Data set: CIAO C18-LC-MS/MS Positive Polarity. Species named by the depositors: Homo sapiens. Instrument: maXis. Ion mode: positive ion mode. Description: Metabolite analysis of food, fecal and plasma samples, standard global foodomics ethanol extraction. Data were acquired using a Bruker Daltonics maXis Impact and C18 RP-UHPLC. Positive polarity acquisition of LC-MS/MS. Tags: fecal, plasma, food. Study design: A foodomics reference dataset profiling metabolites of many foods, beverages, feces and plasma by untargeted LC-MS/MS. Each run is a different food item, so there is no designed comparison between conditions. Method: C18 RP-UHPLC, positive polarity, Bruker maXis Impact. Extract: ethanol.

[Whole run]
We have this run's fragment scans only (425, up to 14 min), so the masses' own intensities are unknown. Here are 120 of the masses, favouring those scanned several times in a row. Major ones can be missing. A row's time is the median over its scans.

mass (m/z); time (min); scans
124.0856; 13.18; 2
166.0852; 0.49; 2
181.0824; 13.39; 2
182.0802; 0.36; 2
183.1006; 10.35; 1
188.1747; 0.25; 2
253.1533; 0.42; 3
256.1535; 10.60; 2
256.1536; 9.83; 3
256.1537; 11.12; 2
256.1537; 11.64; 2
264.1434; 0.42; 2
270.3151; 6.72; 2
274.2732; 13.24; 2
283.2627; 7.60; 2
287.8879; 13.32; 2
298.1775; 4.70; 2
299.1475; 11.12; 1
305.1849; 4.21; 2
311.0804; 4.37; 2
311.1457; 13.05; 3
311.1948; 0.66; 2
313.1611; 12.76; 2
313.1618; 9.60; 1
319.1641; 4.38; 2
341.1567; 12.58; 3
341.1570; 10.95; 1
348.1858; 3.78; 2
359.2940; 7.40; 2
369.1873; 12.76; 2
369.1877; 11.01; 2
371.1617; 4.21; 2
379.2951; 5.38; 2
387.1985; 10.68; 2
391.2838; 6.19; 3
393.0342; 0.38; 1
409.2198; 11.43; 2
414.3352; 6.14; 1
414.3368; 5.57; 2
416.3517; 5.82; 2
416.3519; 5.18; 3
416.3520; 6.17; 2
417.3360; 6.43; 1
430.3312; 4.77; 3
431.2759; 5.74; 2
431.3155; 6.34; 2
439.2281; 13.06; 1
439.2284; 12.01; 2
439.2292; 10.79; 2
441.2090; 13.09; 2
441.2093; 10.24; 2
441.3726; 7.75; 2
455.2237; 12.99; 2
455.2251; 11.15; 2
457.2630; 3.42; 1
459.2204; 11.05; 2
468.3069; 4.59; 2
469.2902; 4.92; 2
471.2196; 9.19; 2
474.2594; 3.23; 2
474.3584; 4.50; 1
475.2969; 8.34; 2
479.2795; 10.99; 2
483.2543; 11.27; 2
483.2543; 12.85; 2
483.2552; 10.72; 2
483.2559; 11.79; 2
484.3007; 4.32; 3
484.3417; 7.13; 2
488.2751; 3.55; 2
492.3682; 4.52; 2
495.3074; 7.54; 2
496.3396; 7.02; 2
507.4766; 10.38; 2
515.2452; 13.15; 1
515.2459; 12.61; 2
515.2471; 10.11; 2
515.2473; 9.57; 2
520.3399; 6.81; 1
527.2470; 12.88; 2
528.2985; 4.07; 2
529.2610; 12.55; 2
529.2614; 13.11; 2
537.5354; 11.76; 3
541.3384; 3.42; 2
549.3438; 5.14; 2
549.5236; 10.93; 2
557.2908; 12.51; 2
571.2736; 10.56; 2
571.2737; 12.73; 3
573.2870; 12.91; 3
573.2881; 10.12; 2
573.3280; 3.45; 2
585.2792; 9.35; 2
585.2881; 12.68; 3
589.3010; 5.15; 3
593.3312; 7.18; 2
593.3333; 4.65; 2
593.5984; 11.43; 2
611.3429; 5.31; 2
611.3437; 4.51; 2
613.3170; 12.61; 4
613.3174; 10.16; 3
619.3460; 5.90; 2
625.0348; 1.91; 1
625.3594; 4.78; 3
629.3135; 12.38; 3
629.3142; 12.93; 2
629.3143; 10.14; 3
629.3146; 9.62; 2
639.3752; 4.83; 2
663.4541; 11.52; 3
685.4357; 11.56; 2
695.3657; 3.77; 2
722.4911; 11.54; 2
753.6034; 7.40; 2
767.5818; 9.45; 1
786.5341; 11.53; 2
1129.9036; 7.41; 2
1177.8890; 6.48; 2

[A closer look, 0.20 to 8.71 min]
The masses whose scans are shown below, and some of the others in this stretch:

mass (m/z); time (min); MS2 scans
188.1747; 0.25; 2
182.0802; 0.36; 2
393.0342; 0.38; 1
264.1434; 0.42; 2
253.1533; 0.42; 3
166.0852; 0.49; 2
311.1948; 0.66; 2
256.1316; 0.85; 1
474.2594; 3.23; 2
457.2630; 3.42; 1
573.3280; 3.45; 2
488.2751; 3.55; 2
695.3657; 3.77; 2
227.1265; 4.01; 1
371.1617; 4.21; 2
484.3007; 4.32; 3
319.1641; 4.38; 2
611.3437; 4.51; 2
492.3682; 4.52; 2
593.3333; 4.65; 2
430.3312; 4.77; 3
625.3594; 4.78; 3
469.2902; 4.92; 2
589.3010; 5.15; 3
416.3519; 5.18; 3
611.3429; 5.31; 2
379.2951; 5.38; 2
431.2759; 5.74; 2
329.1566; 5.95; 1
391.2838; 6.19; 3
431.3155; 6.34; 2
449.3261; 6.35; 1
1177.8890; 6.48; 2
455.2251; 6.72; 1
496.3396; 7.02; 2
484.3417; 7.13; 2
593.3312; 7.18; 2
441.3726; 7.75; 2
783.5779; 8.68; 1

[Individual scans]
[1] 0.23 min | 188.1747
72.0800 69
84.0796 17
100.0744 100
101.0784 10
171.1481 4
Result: [M+H]+ of C9H21N3O. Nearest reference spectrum N1-Acetylspermidine, CC(=O)NCCCNCCCCN; the fit is partial, so an isomer is as likely.
Assigned peaks:
m/z 171.1481 C9H19N2O+ (NH3 lost)
m/z 100.0744 C5H10NO+ (C4H12N2 lost)
m/z 84.0796 C5H10N+
m/z 72.0800 C4H10N+

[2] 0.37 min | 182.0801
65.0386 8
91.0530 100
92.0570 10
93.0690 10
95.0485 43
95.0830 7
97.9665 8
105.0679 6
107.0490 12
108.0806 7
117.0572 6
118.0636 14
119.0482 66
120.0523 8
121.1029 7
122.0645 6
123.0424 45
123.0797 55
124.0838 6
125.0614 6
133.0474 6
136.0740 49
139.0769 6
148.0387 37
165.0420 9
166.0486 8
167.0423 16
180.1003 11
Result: [M+H]+ of C9H11NO3. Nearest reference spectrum Tyrosine, NC(Cc1ccc(O)cc1)C(=O)O; the fit is partial, so an isomer is as likely. Could also be 3-Hydroxyphenylalanine (NC(Cc1cccc(O)c1)C(=O)O).
Assigned peaks:
m/z 136.0740 C8H10NO+ (CH2O2 lost)
m/z 119.0482 C8H7O+ (CH5NO2 lost)
m/z 107.0490 C7H7O+ (C2H5NO2 lost)
m/z 95.0485 C6H7O+ (C3H5NO2 lost)
m/z 91.0530 C7H7+ (C2H5NO3 lost)

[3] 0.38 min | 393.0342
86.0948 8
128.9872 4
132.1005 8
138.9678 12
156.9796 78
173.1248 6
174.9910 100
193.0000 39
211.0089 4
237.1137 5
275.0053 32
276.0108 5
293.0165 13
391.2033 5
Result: Low-mass fragments fit 86.0948 C5H12N+. Candidate ion formulas, none certain: C11H13N4O10S+ 0.21.

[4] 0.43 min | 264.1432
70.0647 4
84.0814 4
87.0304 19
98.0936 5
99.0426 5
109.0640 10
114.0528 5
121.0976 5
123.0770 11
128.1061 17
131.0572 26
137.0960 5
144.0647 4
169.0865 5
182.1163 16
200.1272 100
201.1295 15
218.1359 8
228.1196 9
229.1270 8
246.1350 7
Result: C11H22NO6+; most likely C11H21NO6 as [M+H]+. No structure assigned. Class: Carboxylic acids and derivatives.
Assigned peaks:
m/z 218.1359 C10H20NO4+ (CH2O2 lost)
m/z 200.1272 C10H18NO3+ (CH2O2 + H2O lost)
m/z 182.1163 C10H16NO2+
m/z 144.0647 C6H10NO3+
m/z 137.0960 C9H13O+
m/z 128.1061 C7H14NO+
m/z 109.0640 C7H9O+
m/z 99.0426 C5H7O2+
m/z 70.0647 C4H8N+
Candidates for C11H21NO6 [M+H]+, with the chance of each:
CC(C)CC(NCC(=O)C(O)C(O)CO)C(=O)O 0.19
CC(C)CC(NCC1(O)OCC(O)C1O)C(=O)O (in silico) 0.16
something else 0.65

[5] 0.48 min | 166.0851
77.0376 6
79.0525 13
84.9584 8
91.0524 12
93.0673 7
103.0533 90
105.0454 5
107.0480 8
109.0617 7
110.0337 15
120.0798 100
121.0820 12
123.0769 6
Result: Phenylalanine, C9H11NO2, [M+H]+, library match (level 2). SMILES NC(Cc1ccccc1)C(=O)O.
Assigned peaks:
m/z 120.0798 C8H10N+ phenylalanine immonium
m/z 103.0533 C8H7+ (CH5NO2 lost)
m/z 79.0525 C6H7+ (*c1ccccc1)

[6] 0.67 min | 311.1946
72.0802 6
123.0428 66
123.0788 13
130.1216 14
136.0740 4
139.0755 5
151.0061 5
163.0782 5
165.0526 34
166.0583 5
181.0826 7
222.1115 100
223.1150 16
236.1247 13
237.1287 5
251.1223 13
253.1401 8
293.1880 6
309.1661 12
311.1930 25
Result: Low-mass fragments fit 72.0802 C4H10N+. Candidate ion formulas, none certain: C16H27N2O4+ 0.22.

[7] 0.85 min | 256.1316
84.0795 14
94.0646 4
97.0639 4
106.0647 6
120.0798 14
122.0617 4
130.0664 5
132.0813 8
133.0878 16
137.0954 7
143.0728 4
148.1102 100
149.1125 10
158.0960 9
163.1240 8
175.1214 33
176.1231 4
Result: Low-mass fragments fit 158.0960 C11H12N+, 120.0798 C8H10N+, 106.0647 C7H8N+, 84.0795 C5H10N+.

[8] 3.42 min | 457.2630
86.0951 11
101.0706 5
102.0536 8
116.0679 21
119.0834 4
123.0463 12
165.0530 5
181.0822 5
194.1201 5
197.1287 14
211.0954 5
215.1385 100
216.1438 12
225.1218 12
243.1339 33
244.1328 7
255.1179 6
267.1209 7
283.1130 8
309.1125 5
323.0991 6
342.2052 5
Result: C21H37N4O7+; most likely C21H36N4O7 as [M+H]+. No structure assigned. Class: Carboxylic acids and derivatives.
Assigned peaks:
m/z 267.1209 C14H19O5+
m/z 244.1328 C15H18NO2+
m/z 243.1339 C14H17N3O+•
m/z 225.1218 C11H17N2O3+
m/z 215.1385 C10H19N2O3+
m/z 165.0530 C9H9O3+
m/z 102.0536 C4H8NO2+
m/z 101.0706 C4H9N2O+
m/z 86.0951 C5H12N+
Candidates for C21H36N4O7 [M+H]+, with the chance of each:
CCC(C)C(NC(=O)C(N)CCC(=O)O)C(=O)NC(C(=O)N1CCCC1C(=O)O)C(C)C (in silico) 0.08
CC(C)CC(NC(=O)C(N)CCC(=O)O)C(=O)NC(C(=O)N1CCCC1C(=O)O)C(C)C (in silico) 0.06
something else 0.86

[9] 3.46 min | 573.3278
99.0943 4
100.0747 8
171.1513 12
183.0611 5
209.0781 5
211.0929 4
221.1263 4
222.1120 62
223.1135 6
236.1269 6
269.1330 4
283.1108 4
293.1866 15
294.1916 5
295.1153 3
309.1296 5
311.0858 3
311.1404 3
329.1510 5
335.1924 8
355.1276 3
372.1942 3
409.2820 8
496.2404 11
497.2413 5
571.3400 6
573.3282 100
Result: C30H45N4O7+; most likely C30H44N4O7 as [M+H]+. No structure assigned. Class: Phenols.
Assigned peaks:
m/z 573.3282 precursor
m/z 496.2404 C27H34N3O6+
m/z 409.2820 C26H37N2O2+
m/z 355.1276 C19H19N2O5+
m/z 311.1404 C23H19O+
m/z 311.0858 C13H15N2O7+
m/z 293.1866 C21H25O+
m/z 283.1108 C21H15O+
m/z 269.1330 C9H21N2O7+
m/z 236.1269 C13H18NO3+
m/z 222.1120 C12H16NO3+
m/z 221.1263 C12H17N2O2+
m/z 100.0747 C5H10NO+
Candidates for C30H44N4O7 [M+H]+, with the chance of each:
CC(=O)NCCCN(CCCCNCCCNC(=O)CCc1ccc(O)c(O)c1)C(=O)CCc1ccc(O)c(O)c1 (in silico) 0.08
COc1cc(CC(=O)NCCCNCCCCN(CCCNC(C)=O)C(=O)Cc2ccc(O)c(OC)c2)ccc1O (in silico) 0.04
CC(=O)NCCCNCCCCN(CCCNC(=O)CCc1ccc(O)c(O)c1)C(=O)CCc1ccc(O)c(O)c1 (in silico) 0.03
something else 0.85

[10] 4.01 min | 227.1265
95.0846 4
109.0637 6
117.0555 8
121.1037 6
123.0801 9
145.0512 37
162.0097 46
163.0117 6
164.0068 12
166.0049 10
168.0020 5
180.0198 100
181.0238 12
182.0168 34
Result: Ion formula probably C12H19O4+. This spectrum alone may not be enough to confirm it. Much of the strong signal is not assigned to this ion.

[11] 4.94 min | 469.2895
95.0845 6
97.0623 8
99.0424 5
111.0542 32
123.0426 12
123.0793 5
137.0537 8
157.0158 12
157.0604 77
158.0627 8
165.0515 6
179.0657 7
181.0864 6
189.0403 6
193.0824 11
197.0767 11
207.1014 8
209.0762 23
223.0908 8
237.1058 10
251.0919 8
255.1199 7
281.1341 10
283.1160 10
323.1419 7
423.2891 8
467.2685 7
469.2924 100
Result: Low-mass fragments fit 111.0542 C5H7N2O+, 95.0845 C7H11+.

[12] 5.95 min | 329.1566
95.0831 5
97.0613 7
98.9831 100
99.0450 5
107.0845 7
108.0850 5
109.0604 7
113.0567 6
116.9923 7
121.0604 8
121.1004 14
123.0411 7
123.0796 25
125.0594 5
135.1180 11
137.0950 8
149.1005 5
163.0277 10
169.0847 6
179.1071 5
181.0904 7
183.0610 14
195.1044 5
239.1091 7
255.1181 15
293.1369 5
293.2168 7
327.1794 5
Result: Low-mass fragments fit 107.0845 C8H11+. Candidate ion formulas, none certain: C14H26NaO7+ 0.11.

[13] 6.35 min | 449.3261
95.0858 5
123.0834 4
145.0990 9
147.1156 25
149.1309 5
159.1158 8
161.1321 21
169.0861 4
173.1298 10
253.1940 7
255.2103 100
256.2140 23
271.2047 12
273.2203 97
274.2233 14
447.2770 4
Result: Ion formula probably C27H45O5+. Another ion of the same compound would help confirm this.
Assigned peaks:
m/z 273.2203 C19H29O+
m/z 271.2047 C19H27O+
m/z 255.2103 C19H27+
m/z 161.1321 C12H17+
m/z 159.1158 C12H15+
m/z 149.1309 C11H17+
m/z 147.1156 C11H15+
m/z 145.0990 C11H13+
m/z 95.0858 C7H11+

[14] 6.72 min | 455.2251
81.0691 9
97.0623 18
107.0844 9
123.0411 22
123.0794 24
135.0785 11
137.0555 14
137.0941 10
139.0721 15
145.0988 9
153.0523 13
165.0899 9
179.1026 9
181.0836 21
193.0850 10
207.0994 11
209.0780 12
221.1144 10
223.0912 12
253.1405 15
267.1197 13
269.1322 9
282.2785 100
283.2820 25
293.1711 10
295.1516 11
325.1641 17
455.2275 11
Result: Ion formula probably C21H36NaO9+. This spectrum alone may not be enough to confirm it.
Assigned peaks:
m/z 325.1641 C17H25O6+
m/z 295.1516 C16H23O5+
m/z 293.1711 C15H26NaO4+
m/z 269.1322 C12H22NaO5+
m/z 223.0912 C10H16NaO4+
m/z 207.0994 C12H15O3+
m/z 193.0850 C11H13O3+
m/z 179.1026 C9H16NaO2+
m/z 165.0899 C10H13O2+
m/z 139.0721 C6H12NaO2+
m/z 137.0941 C9H13O+
m/z 135.0785 C9H11O+
m/z 107.0844 C8H11+
m/z 97.0623 C4H10NaO+
m/z 81.0691 C6H9+

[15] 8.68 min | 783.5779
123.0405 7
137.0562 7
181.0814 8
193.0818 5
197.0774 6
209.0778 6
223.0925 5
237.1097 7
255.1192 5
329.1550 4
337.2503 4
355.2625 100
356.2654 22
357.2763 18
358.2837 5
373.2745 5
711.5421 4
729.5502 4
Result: [M+H]+ of C48H78O8; a weak lead is CC(CCC(=O)O)C1CCC2C3C(O)CC4CC(OC(=O)CCC(C)C5CCC6C7C(O)CC8CC(O)CCC8(C)C7CC(O)C56C)CCC4(C)C3CCC12C or something close to it. This scan alone may not settle the call.
Assigned peaks:
m/z 357.2763 C24H37O2+
m/z 355.2625 C24H35O2+
m/z 337.2503 C24H33O+
m/z 329.1550 C16H25O7+
Candidates for C48H78O8 [M+H]+, with the chance of each:
CC(CCC(=O)O)C1CCC2C3C(O)CC4CC(OC(=O)CCC(C)C5CCC6C7C(O)CC8CC(O)CCC8(C)C7CC(O)C56C)CCC4(C)C3CCC12C 0.31
CC(CCC(=O)OC1CCC2(C)C(C1)CC(O)C1C2CC(O)C2(C)C(C(C)CCC(=O)O)CCC12)C1CCC2C3CCC4CC(O)CCC4(C)C3CC(O)C12C 0.08
CC(CCC(=O)OC1CCC2(C)C(C1)CC(O)C1C2CC(O)C2(C)C(C(C)CCC(=O)O)CCC12)C1CCC2C3C(O)CC4CC(O)CCC4(C)C3CCC12C 0.05
something else 0.56

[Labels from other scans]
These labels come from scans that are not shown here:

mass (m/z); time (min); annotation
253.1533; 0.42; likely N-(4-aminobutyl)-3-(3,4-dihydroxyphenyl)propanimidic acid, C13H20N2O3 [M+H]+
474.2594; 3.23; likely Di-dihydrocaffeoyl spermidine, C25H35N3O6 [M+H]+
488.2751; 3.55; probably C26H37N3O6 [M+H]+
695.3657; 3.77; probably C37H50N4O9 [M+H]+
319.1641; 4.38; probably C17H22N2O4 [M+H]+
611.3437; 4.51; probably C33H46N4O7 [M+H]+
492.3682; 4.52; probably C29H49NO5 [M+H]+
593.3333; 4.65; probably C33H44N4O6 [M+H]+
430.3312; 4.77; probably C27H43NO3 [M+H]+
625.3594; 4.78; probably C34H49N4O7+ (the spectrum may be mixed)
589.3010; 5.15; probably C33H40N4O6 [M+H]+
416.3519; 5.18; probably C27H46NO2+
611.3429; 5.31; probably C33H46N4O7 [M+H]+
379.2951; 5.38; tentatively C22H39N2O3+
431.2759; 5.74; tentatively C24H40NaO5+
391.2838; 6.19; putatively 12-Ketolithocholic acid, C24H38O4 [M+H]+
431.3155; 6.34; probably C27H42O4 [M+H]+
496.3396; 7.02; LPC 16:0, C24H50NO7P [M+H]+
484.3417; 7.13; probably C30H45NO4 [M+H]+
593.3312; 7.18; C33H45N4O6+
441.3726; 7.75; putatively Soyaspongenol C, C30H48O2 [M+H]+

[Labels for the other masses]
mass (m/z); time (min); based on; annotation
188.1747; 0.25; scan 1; tentatively N1-Acetylspermidine or an isomer, C9H21N3O [M+H]+
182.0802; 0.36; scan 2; tentatively Tyrosine or an isomer, C9H11NO3 [M+H]+
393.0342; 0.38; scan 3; unassigned
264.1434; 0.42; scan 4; probably C11H21NO6 [M+H]+
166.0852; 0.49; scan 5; putatively Phenylalanine, C9H11NO2 [M+H]+
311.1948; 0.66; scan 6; unassigned
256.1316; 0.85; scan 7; unassigned
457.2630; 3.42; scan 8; probably C21H36N4O7 [M+H]+
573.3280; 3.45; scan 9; probably C30H44N4O7 [M+H]+
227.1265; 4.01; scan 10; tentatively C12H19O4+ (the spectrum may be mixed)
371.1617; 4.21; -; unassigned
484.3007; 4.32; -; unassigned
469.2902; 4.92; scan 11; unassigned
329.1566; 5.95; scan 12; unassigned
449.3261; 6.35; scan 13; tentatively C27H45O5+
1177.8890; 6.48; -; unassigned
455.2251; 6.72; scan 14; tentatively C21H36NaO9+
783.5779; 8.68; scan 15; tentatively CC(CCC(=O)O)C1CCC2C3C(O)CC4CC(OC(=O)CCC(C)C5CCC6C7C(O)CC8CC(O)CCC8(C)C7CC(O)C56C)CCC4(C)C3CCC12C or an isomer, C48H78O8 [M+H]+